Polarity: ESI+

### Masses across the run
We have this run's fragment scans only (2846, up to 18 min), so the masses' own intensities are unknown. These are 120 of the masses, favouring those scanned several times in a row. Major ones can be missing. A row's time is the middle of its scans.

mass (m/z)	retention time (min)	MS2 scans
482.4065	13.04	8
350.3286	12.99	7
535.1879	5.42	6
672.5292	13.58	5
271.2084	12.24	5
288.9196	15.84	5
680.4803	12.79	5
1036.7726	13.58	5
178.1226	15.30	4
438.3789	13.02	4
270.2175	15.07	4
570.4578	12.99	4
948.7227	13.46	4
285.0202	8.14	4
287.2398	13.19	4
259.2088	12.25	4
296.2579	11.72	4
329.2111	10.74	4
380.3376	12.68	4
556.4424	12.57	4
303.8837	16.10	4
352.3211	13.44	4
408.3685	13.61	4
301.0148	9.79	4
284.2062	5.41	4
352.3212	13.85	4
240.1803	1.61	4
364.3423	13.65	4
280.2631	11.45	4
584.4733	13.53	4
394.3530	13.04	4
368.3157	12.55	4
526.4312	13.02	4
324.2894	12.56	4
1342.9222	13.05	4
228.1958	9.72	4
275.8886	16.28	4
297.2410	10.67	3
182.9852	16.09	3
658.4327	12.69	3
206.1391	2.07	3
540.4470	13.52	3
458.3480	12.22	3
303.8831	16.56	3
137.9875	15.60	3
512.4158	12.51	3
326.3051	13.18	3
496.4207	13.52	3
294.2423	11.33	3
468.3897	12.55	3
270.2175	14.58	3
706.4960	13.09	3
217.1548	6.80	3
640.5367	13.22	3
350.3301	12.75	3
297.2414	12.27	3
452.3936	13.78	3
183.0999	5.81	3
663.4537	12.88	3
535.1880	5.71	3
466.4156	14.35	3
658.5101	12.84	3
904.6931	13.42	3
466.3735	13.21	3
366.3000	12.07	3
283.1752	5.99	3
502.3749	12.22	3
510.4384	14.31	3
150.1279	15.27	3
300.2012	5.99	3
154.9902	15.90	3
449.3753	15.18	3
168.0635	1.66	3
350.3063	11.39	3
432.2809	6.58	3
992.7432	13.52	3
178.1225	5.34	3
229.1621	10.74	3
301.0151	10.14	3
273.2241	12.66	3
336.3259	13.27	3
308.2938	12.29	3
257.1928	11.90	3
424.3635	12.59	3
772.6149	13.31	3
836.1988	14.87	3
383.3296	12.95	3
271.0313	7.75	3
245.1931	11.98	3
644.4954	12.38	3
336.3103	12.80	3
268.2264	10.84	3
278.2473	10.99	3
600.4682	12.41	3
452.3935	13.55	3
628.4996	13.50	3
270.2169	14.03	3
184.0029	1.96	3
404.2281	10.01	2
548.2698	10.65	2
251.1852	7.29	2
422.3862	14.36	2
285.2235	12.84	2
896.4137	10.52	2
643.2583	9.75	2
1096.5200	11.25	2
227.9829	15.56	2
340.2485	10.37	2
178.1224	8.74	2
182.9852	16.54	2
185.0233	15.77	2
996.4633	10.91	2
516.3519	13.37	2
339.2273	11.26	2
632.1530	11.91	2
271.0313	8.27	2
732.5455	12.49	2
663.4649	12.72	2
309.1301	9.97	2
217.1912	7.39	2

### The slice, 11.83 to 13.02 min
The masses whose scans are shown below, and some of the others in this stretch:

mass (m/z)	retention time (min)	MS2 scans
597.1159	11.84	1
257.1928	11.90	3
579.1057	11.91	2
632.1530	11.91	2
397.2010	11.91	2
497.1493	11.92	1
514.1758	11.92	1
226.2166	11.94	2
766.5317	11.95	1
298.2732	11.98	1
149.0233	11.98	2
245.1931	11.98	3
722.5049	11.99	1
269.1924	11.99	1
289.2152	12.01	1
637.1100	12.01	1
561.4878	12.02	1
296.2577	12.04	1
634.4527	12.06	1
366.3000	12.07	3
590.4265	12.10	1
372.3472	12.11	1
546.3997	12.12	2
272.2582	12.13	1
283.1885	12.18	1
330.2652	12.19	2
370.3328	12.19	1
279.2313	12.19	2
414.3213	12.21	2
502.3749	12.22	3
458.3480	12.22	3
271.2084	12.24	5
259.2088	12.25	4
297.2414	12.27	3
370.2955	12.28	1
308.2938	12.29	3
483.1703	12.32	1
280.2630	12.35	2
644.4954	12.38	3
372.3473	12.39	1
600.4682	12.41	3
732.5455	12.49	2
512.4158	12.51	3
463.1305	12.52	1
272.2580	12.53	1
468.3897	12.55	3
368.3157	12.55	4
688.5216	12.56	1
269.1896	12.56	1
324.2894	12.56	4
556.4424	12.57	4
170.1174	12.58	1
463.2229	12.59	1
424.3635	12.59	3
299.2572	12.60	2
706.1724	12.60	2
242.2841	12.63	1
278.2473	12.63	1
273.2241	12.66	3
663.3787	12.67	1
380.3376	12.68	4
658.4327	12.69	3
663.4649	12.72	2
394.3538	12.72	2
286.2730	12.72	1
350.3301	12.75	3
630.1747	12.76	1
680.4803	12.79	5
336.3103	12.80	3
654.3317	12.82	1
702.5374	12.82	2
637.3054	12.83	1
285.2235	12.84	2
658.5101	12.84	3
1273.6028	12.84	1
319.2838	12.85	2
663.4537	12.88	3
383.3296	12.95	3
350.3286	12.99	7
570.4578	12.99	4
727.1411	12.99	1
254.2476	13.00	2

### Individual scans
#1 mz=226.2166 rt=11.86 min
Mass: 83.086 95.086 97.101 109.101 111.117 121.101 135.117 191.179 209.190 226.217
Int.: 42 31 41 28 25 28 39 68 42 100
Tentative composition C14H28NO+. Estimated probability 0.85.
Peak assignments: 226.217 C14H28NO+ precursor; 209.190 C14H25O+ (loss of NH3); 191.179 C14H23+ (loss of H2O + NH3); 121.101 C9H13+; 111.117 C8H15+ (loss of C6H13NO); 109.101 C8H13+ (loss of C6H15NO); 97.101 C7H13+ (loss of C7H15NO); 95.086 C7H11+ (loss of C7H17NO); 83.086 C6H11+ (loss of C8H17NO)

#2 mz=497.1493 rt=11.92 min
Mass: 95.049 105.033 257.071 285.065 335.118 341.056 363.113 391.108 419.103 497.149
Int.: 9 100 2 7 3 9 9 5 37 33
Losses from the precursor: C6H6 to 419.103. Low-mass fragments fit 95.049 C6H7O+. Formula candidates: C32H21N2O4+ 0.16; C24H25N4O6S+ 0.08.

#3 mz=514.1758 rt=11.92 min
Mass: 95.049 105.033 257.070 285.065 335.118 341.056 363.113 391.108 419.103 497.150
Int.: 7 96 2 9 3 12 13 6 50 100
Tentative composition C32H24N3O4+. Estimated probability 0.61.
Peak assignments: 497.150 C32H21N2O4+ (loss of NH3); 419.103 C26H15N2O4+ (loss of C6H9N); 391.108 C25H15N2O3+ (loss of C7H9NO); 363.113 C24H15N2O2+ (loss of C8H9NO2); 105.033 C7H5O+; 95.049 C6H7O+

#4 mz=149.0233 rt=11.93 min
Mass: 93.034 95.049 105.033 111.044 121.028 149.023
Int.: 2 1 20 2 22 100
Composition C8H5O3+; not identified further. Estimated probability 1.00.
Peak assignments: 149.023 C8H5O3+ precursor; 121.028 C7H5O2+ (loss of CO); 105.033 C7H5O+ (loss of CO2); 93.034 C6H5O+ (loss of C2O2)

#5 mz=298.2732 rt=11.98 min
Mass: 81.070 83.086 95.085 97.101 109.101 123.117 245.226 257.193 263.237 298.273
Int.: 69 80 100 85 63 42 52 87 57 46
Composition C18H36NO2+; not identified further. Estimated probability 1.00.
Peak assignments: 298.273 C18H36NO2+ precursor; 263.237 C18H31O+ (loss of H2O + NH3); 245.226 C18H29+ (loss of 2 H2O + NH3); 123.117 C9H15+ (loss of C9H21NO2); 109.101 C8H13+ (loss of C10H23NO2); 97.101 C7H13+; 95.085 C7H11+; 83.086 C6H11+; 81.070 C6H9+

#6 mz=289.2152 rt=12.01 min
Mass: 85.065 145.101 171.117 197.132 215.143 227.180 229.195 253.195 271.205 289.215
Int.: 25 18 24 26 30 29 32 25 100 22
Composition C19H29O2+; not identified further. Estimated probability 1.00.
Peak assignments: 289.215 C19H29O2+ precursor; 271.205 C19H27O+ (loss of H2O); 253.195 C19H25+ (loss of 2 H2O); 229.195 C17H25+ (loss of C2H4O2); 227.180 C17H23+ (loss of C2H6O2); 215.143 C15H19O+ (loss of C4H10O); 171.117 C13H15+ (loss of C6H14O2); 145.101 C11H13+ (loss of C8H16O2); 85.065 C5H9O+

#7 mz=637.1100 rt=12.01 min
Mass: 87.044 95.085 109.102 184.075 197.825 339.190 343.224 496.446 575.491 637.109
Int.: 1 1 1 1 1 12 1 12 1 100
Low-mass fragments fit 109.102 C8H13+, 95.085 C7H11+, 87.044 C4H7O2+.

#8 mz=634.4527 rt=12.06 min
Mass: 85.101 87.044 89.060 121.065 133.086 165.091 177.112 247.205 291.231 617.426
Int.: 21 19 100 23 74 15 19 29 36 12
Neutral formula C33H60O10 ([M+NH4]+); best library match Nonoxynol-9, SMILES CCCCCCCCCc1ccc(OCCOCCOCCOCCOCCOCCOCCOCCOCCO)cc1.
Peak assignments: 617.426 C33H61O10+ (loss of NH3); 291.231 C19H31O2+; 247.205 C17H27O+; 177.112 C8H17O4+; 165.091 C10H13O2+; 133.086 C6H13O3+; 121.065 C8H9O+; 89.060 C4H9O2+; 87.044 C4H7O2+; 85.101 C6H13+

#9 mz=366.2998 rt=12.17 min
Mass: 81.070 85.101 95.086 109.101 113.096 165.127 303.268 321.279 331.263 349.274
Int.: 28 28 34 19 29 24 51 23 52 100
Composition C22H40NO3+; not identified further. Estimated probability 1.00.
Peak assignments: 349.274 C22H37O3+ (loss of NH3); 331.263 C22H35O2+ (loss of H2O + NH3); 321.279 C21H37O2+ (loss of CH3NO); 303.268 C21H35O+ (loss of CH5NO2); 165.127 C11H17O+; 113.096 C7H13O+; 109.101 C8H13+; 95.086 C7H11+; 85.101 C6H13+; 81.070 C6H9+

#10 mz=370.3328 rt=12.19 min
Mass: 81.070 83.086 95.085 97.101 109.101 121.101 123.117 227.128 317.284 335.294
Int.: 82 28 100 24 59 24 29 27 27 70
Composition C22H44NO3+; not identified further. Estimated probability 0.99.
Peak assignments: 335.294 C22H39O2+ (loss of H2O + NH3); 317.284 C22H37O+ (loss of 2 H2O + NH3); 123.117 C9H15+; 121.101 C9H13+; 109.101 C8H13+; 97.101 C7H13+; 95.085 C7H11+; 83.086 C6H11+; 81.070 C6H9+

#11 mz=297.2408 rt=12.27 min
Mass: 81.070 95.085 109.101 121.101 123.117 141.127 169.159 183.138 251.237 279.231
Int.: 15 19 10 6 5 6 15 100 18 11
Composition C18H33O3+; not identified further. Estimated probability 0.99.
Peak assignments: 279.231 C18H31O2+ (loss of H2O); 251.237 C17H31O+ (loss of CH2O2); 183.138 C11H19O2+ (loss of C7H14O); 169.159 C11H21O+ (loss of C7H12O2); 141.127 C9H17O+ (loss of C9H16O2); 123.117 C9H15+ (loss of C9H18O3); 121.101 C9H13+ (loss of C9H20O3); 109.101 C8H13+ (loss of C10H20O3); 95.085 C7H11+; 81.070 C6H9+

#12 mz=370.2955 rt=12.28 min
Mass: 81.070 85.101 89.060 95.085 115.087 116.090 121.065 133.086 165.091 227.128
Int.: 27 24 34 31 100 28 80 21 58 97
Likely formula C21H36O4 ([M+NH4]+, ion C21H40NO4+). Estimated probability 0.96.
Peak assignments: 227.128 C12H19O4+ (loss of C9H21N); 165.091 C10H13O2+; 121.065 C8H9O+; 95.085 C7H11+; 85.101 C6H13+; 81.070 C6H9+

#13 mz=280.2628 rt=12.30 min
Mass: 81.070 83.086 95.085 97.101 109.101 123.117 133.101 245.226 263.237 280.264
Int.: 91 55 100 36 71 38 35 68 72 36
Composition C18H34NO+; not identified further. Estimated probability 0.99.
Peak assignments: 280.264 C18H34NO+ precursor; 263.237 C18H31O+ (loss of NH3); 245.226 C18H29+ (loss of H2O + NH3); 133.101 C10H13+; 123.117 C9H15+ (loss of C9H19NO); 109.101 C8H13+ (loss of C10H21NO); 97.101 C7H13+ (loss of C11H21NO); 95.085 C7H11+ (loss of C11H23NO); 83.086 C6H11+ (loss of C12H23NO); 81.070 C6H9+ (loss of C12H25NO)

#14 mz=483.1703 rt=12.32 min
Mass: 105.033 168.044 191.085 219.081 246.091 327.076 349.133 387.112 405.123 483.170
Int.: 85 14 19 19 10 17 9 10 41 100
Losses from the precursor: C6H6 to 405.123. Formula candidates: C32H23N2O3+ 0.23.

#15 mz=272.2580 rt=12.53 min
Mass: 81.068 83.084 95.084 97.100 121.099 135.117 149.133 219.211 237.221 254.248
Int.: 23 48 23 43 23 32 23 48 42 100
Composition C16H34NO2+; not identified further.

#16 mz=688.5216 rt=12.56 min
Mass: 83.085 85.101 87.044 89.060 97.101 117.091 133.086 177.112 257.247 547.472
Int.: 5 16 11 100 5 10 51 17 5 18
Tentatively CCCCCCCCCCCCOCCOCCOCCOCCOCCOCCOCCOCCOCCOCCOCCO or a related isomer (C34H70O12, [M+NH4]+). Estimated probability 0.51.
Peak assignments: 257.247 C16H33O2+; 177.112 C8H17O4+; 133.086 C6H13O3+; 117.091 C6H13O2+; 97.101 C7H13+; 89.060 C4H9O2+; 87.044 C4H7O2+; 85.101 C6H13+; 83.085 C6H11+

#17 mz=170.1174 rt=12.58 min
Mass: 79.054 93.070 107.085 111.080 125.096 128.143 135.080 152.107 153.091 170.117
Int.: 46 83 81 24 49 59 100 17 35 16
Composition C9H16NO2+; not identified further. Estimated probability 1.00.
Peak assignments: 170.117 C9H16NO2+ precursor; 153.091 C9H13O2+ (loss of NH3); 152.107 C9H14NO+ (loss of H2O); 135.080 C9H11O+ (loss of H2O + NH3); 125.096 C8H13O+ (loss of CH3NO); 111.080 C7H11O+ (loss of C2H5NO); 107.085 C8H11+ (loss of CH5NO2); 93.070 C7H9+ (loss of C2H7NO2); 79.054 C6H7+ (loss of C3H9NO2)

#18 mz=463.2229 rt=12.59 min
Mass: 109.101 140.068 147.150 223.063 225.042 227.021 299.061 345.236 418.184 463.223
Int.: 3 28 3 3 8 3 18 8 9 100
Low-mass fragments fit 147.150 C7H19N2O+, 109.101 C8H13+.

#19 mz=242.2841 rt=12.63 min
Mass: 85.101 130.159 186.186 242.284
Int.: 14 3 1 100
Composition C16H36N+; not identified further. Estimated probability 1.00. Class: Organonitrogen compounds.
Peak assignments: 242.284 C16H36N+ precursor; 130.159 C8H20N+ (loss of C8H16); 85.101 C6H13+ (loss of C10H23N)

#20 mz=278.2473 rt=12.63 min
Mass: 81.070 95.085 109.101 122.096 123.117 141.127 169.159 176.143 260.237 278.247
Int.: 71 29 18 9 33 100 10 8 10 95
Composition C18H32NO+; not identified further. Estimated probability 0.99.
Peak assignments: 278.247 C18H32NO+ precursor; 260.237 C18H30N+ (loss of H2O); 176.143 C12H18N+ (loss of C6H14O); 169.159 C11H21O+ (loss of C7H11N); 141.127 C9H17O+ (loss of C9H15N); 123.117 C9H15+ (loss of C9H17NO); 122.096 C8H12N+ (loss of C10H20O); 109.101 C8H13+ (loss of C10H19NO); 95.085 C7H11+ (loss of C11H21NO); 81.070 C6H9+ (loss of C12H23NO)

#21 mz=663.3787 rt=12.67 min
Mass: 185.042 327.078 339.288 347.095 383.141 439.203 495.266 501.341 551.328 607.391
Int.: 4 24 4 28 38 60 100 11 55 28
Formula candidates: C42H51N2O5+ 0.14.

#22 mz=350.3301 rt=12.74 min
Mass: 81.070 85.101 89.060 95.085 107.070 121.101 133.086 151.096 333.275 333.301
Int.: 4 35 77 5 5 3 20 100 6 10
Low-mass fragments fit 133.086 C6H13O3+, 107.070 C4H11O3+, 89.060 C4H9O2+, 85.101 C6H13+. Possible markers: 133.086 (polyethylene glycol unit), 89.060 (polyethylene glycol unit).

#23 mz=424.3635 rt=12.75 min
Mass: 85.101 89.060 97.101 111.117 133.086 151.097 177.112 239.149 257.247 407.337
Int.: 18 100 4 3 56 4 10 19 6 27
Likely Laureth-5, CCCCCCCCCCCCOCCOCCOCCOCCOCCO or a close isomer (C22H46O6, [M+NH4]+). Estimated probability 0.82.
Peak assignments: 407.337 C22H47O6+ (loss of NH3); 239.149 C10H23O6+ (loss of C12H27N); 151.097 C6H15O4+; 85.101 C6H13+

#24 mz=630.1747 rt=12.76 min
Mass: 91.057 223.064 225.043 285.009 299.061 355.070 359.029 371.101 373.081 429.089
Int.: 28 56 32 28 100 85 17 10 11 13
Likely siloxane background ion. Estimated probability 0.95.

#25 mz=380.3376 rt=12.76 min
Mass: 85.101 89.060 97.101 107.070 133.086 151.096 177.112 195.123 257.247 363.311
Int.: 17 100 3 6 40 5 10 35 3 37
Likely 3,6,9,12-Tetraoxatetracosan-1-ol, CCCCCCCCCCCCOCCOCCOCCOCCO or a close isomer (C20H42O5, [M+NH4]+). Estimated probability 0.83.
Peak assignments: 363.311 C20H43O5+ (loss of NH3); 195.123 C8H19O5+ (loss of C12H27N); 151.096 C6H15O4+; 107.070 C4H11O3+; 85.101 C6H13+

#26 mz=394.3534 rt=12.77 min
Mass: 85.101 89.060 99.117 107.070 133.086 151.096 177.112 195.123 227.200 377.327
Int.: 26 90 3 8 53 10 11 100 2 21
Likely formula C21H44O5 ([M+NH4]+, ion C21H48NO5+). Estimated probability 0.96.
Peak assignments: 377.327 C21H45O5+ (loss of NH3); 195.123 C8H19O5+ (loss of C13H29N); 151.096 C6H15O4+; 107.070 C4H11O3+; 85.101 C6H13+
Ranked candidates for C21H44O5 [M+NH4]+: 2-[2-[2-(2-tridecoxyethoxy)ethoxy]ethoxy]ethanol, CCCCCCCCCCCCCOCCOCCOCCOCCO 0.13; 2-[2-[2-(2-tridecan-7-yloxyethoxy)ethoxy]ethoxy]ethanol, CCCCCCC(CCCCCC)OCCOCCOCCOCCO 0.06; CCCCCCCCCCCC(C)OCCOCCOCCOCCO (in silico) 0.04; something else 0.77

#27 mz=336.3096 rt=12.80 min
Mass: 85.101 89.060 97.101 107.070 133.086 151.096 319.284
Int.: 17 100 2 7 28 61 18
Likely Triethylene Glycol Monododecyl Ether, CCCCCCCCCCCCOCCOCCOCCO or a close isomer (C18H38O4, [M+NH4]+). Estimated probability 0.72. Class: Organooxygen compounds.
Peak assignments: 319.284 C18H39O4+ (loss of NH3); 151.096 C6H15O4+ (loss of C12H27N); 107.070 C4H11O3+; 85.101 C6H13+

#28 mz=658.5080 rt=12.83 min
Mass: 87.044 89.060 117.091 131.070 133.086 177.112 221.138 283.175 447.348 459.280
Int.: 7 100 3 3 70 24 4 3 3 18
Likely formula C33H68O11 ([M+NH4]+, ion C33H72NO11+). Estimated probability 0.78.
Peak assignments: 459.280 C20H43O11+ (loss of C13H29N); 221.138 C10H21O5+; 177.112 C8H17O4+; 133.086 C6H13O3+; 89.060 C4H9O2+; 87.044 C4H7O2+
Ranked candidates for C33H68O11 [M+NH4]+: C13-Alcohol-10-ethoxylate, CCCCCCCCCCCCCOCCOCCOCCOCCOCCOCCOCCOCCOCCOCCO 0.23; CCCCCCCCCCCC(C)OCCOCCOCCOCCOCCOCCOCCOCCOCCOCCO 0.20; CC(C)CCCCCCCCCCOCCOCCOCCOCCOCCOCCOCCOCCOCCOCCO 0.05; something else 0.52

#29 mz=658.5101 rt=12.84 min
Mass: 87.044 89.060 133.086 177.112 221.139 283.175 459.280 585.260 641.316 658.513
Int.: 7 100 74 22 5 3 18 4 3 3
Likely formula C33H68O11 ([M+NH4]+, ion C33H72NO11+). Estimated probability 0.78. Class: Organooxygen compounds.
Peak assignments: 658.513 C33H72NO11+ precursor; 459.280 C20H43O11+ (loss of C13H29N); 221.139 C10H21O5+; 177.112 C8H17O4+; 133.086 C6H13O3+; 89.060 C4H9O2+; 87.044 C4H7O2+
Ranked candidates for C33H68O11 [M+NH4]+: C13-Alcohol-10-ethoxylate, CCCCCCCCCCCCCOCCOCCOCCOCCOCCOCCOCCOCCOCCOCCO 0.23; CCCCCCCCCCCC(C)OCCOCCOCCOCCOCCOCCOCCOCCOCCOCCO 0.20; CC(C)CCCCCCCCCCOCCOCCOCCOCCOCCOCCOCCOCCOCCOCCO 0.05; something else 0.52

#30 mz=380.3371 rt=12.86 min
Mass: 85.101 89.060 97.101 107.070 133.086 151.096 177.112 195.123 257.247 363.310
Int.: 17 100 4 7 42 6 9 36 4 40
Likely 3,6,9,12-Tetraoxatetracosan-1-ol, CCCCCCCCCCCCOCCOCCOCCOCCO or a close isomer (C20H42O5, [M+NH4]+). Estimated probability 0.83. Class: Organooxygen compounds.
Peak assignments: 363.310 C20H43O5+ (loss of NH3); 195.123 C8H19O5+ (loss of C12H27N); 151.096 C6H15O4+; 107.070 C4H11O3+; 97.101 C7H13+; 85.101 C6H13+

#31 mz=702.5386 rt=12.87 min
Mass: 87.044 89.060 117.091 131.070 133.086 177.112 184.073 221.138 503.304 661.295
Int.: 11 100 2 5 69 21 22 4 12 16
Likely formula C35H72O12 ([M+NH4]+, ion C35H76NO12+). Estimated probability 0.84.
Peak assignments: 503.304 C22H47O12+ (loss of C13H29N); 177.112 C8H17O4+; 133.086 C6H13O3+; 131.070 C6H11O3+; 89.060 C4H9O2+; 87.044 C4H7O2+
Ranked candidates for C35H72O12 [M+NH4]+: CCCCCCCCCCCCCOCCOCCOCCOCCOCCOCCOCCOCCOCCOCCOCCO 0.46; CC(C)CCCCCCCCCCOCCOCCOCCOCCOCCOCCOCCOCCOCCOCCOCCO 0.04; something else 0.50

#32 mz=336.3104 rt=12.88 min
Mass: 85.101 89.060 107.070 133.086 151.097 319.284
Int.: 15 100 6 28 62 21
Likely Triethylene Glycol Monododecyl Ether, CCCCCCCCCCCCOCCOCCOCCO or a close isomer (C18H38O4, [M+NH4]+). Estimated probability 0.72.
Peak assignments: 319.284 C18H39O4+ (loss of NH3); 151.097 C6H15O4+ (loss of C12H27N); 107.070 C4H11O3+; 85.101 C6H13+

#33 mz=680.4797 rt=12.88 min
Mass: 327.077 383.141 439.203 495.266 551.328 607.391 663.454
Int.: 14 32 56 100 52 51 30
[M+NH4]+ of C42H63O4P, probably Tris(2,4-di-tert-butylphenyl)phosphate, CC(C)(C)c1ccc(OP(=O)(Oc2ccc(C(C)(C)C)cc2C(C)(C)C)Oc2ccc(C(C)(C)C)cc2C(C)(C)C)c(C(C)(C)C)c1. Estimated probability 0.84.
Peak assignments: 663.454 C42H64O4P+ (loss of NH3); 607.391 C38H56O4P+ (loss of C4H11N); 551.328 C34H48O4P+ (loss of C8H19N); 495.266 C30H40O4P+ (loss of C12H27N); 439.203 C26H32O4P+; 383.141 C22H24O4P+; 327.077 C18H16O4P+
Ranked candidates for C42H63O4P [M+NH4]+: Tris(2,4-di-tert-butylphenyl)phosphate, CC(C)(C)c1ccc(OP(=O)(Oc2ccc(C(C)(C)C)cc2C(C)(C)C)Oc2ccc(C(C)(C)C)cc2C(C)(C)C)c(C(C)(C)C)c1 0.84; something else 0.16

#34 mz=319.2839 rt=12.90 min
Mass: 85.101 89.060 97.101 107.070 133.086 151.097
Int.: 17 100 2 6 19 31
Appears at about the same time as scan 27, and the two masses fit one molecule, C18H38O4, as [M+NH4]+ there and [M+H]+ here. C18H38O4, seen as [M+H]+. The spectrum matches Triethylene Glycol Monododecyl Ether, CCCCCCCCCCCCOCCOCCOCCO (MSI level 2). The spectrum does not place double bonds or branches.
Peak assignments: 151.097 C6H15O4+ (loss of C12H24); 107.070 C4H11O3+; 97.101 C7H13+; 85.101 C6H13+

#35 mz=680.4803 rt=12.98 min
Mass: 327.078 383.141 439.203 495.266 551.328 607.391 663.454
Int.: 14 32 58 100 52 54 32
[M+NH4]+ of C42H63O4P, probably Tris(2,4-di-tert-butylphenyl)phosphate, CC(C)(C)c1ccc(OP(=O)(Oc2ccc(C(C)(C)C)cc2C(C)(C)C)Oc2ccc(C(C)(C)C)cc2C(C)(C)C)c(C(C)(C)C)c1. Estimated probability 0.84.
Peak assignments: 663.454 C42H64O4P+ (loss of NH3); 607.391 C38H56O4P+ (loss of C4H11N); 551.328 C34H48O4P+ (loss of C8H19N); 495.266 C30H40O4P+ (loss of C12H27N); 439.203 C26H32O4P+; 383.141 C22H24O4P+; 327.078 C18H16O4P+
Ranked candidates for C42H63O4P [M+NH4]+: Tris(2,4-di-tert-butylphenyl)phosphate, CC(C)(C)c1ccc(OP(=O)(Oc2ccc(C(C)(C)C)cc2C(C)(C)C)Oc2ccc(C(C)(C)C)cc2C(C)(C)C)c(C(C)(C)C)c1 0.84; something else 0.16

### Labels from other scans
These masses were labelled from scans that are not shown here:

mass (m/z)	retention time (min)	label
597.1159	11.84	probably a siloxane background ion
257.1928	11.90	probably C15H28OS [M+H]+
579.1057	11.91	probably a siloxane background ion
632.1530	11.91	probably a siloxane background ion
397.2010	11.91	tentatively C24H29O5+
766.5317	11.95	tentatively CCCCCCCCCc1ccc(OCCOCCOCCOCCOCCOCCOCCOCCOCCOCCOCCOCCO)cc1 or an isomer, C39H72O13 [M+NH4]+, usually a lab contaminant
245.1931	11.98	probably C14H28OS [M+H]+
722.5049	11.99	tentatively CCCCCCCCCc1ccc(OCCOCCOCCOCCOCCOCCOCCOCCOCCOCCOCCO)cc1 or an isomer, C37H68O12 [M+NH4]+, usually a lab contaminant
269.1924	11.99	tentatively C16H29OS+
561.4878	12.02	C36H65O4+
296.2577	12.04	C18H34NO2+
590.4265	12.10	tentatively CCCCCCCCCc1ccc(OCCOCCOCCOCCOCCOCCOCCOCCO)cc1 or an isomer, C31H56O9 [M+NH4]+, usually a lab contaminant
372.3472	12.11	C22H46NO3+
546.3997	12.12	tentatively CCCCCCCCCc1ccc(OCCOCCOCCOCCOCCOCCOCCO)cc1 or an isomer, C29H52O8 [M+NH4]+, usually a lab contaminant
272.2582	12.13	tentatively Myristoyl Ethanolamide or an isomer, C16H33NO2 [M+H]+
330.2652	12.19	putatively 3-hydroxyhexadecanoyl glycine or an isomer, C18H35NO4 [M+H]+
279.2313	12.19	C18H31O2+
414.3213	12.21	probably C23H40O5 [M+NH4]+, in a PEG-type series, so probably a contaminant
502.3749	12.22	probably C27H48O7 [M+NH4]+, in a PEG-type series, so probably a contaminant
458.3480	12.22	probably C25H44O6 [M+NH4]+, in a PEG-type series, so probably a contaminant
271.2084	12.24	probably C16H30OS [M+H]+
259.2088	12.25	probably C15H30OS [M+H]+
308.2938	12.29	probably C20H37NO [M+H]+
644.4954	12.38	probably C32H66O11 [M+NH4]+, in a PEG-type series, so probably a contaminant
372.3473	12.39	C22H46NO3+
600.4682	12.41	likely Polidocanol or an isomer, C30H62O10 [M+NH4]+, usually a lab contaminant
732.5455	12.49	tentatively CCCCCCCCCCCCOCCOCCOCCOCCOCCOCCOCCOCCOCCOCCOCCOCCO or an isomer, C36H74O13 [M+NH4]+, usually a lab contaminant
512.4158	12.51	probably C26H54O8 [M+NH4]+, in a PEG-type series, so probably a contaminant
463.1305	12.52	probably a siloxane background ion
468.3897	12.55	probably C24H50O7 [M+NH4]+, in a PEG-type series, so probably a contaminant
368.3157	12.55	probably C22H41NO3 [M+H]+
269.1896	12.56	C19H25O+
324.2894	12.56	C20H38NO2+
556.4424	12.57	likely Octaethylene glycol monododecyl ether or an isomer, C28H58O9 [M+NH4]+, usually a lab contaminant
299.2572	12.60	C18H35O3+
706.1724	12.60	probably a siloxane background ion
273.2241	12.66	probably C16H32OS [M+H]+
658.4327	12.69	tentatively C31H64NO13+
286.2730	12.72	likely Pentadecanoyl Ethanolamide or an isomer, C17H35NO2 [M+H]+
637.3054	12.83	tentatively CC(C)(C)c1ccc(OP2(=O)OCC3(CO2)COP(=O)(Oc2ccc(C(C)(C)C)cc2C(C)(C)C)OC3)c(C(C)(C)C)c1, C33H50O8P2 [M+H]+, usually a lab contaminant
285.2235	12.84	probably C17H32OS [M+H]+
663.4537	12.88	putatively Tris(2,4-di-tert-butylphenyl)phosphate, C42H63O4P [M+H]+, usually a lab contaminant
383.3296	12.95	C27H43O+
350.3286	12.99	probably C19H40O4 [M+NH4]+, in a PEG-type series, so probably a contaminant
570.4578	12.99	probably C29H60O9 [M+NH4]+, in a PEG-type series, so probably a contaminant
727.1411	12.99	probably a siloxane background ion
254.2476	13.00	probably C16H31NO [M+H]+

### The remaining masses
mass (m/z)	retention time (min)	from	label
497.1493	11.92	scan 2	unknown
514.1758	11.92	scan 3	tentatively C32H24N3O4+
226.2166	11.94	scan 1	tentatively C14H28NO+
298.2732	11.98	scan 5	C18H36NO2+
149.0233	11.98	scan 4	C8H5O3+
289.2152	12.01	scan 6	C19H29O2+
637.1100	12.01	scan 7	unknown
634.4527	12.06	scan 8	putatively Nonoxynol-9, C33H60O10 [M+NH4]+, usually a lab contaminant
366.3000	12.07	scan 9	C22H40NO3+
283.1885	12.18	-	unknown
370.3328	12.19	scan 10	C22H44NO3+
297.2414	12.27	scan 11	C18H33O3+
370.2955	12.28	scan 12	probably C21H36O4 [M+NH4]+, in a PEG-type series, so probably a contaminant
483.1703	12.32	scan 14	unknown
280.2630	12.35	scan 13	C18H34NO+
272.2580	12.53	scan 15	probably C16H34NO2+
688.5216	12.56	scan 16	tentatively CCCCCCCCCCCCOCCOCCOCCOCCOCCOCCOCCOCCOCCOCCOCCO or an isomer, C34H70O12 [M+NH4]+, usually a lab contaminant
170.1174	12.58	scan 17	C9H16NO2+
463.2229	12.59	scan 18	unknown
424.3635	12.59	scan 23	likely Laureth-5 or an isomer, C22H46O6 [M+NH4]+, usually a lab contaminant
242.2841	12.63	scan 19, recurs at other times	C16H36N+ (perhaps background, or a peak's tail)
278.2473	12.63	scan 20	C18H32NO+
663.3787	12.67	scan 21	unknown
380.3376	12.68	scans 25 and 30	likely 3,6,9,12-Tetraoxatetracosan-1-ol or an isomer, C20H42O5 [M+NH4]+, usually a lab contaminant
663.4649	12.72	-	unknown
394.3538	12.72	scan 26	probably C21H44O5 [M+NH4]+, in a PEG-type series, so probably a contaminant
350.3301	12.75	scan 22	unknown
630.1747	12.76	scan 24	probably a siloxane background ion
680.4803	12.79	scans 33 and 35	likely Tris(2,4-di-tert-butylphenyl)phosphate, C42H63O4P [M+NH4]+, usually a lab contaminant
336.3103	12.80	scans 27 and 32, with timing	probably [M+NH4]+ of the molecule that gives 319.2838 (putatively Triethylene Glycol Monododecyl Ether or an isomer), usually a lab contaminant
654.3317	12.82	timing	probably [M+NH4]+ of the molecule that gives 637.3054 (C33H50O8P2), usually a lab contaminant
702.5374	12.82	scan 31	probably C35H72O12 [M+NH4]+
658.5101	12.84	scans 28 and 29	probably C33H68O11 [M+NH4]+
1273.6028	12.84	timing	probably [2M+H]+ of the molecule that gives 637.3054 (C33H50O8P2), usually a lab contaminant
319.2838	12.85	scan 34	putatively Triethylene Glycol Monododecyl Ether or an isomer, C18H38O4 [M+H]+, usually a lab contaminant

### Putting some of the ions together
- At 12.83 min, 3 masses probably come from one molecule, tentatively CC(C)(C)c1ccc(OP2(=O)OCC3(CO2)COP(=O)(Oc2ccc(C(C)(C)C)cc2C(C)(C)C)OC3)c(C(C)(C)C)c1 (C33H50O8P2), usually a lab contaminant: 637.3054 [M+H]+, 654.3317 [M+NH4]+ and 1273.6028 [2M+H]+.
- At 12.85 min, 2 masses probably come from one molecule, putatively Triethylene Glycol Monododecyl Ether or an isomer (C18H38O4), usually a lab contaminant: 319.2838 [M+H]+ and 336.3103 [M+NH4]+.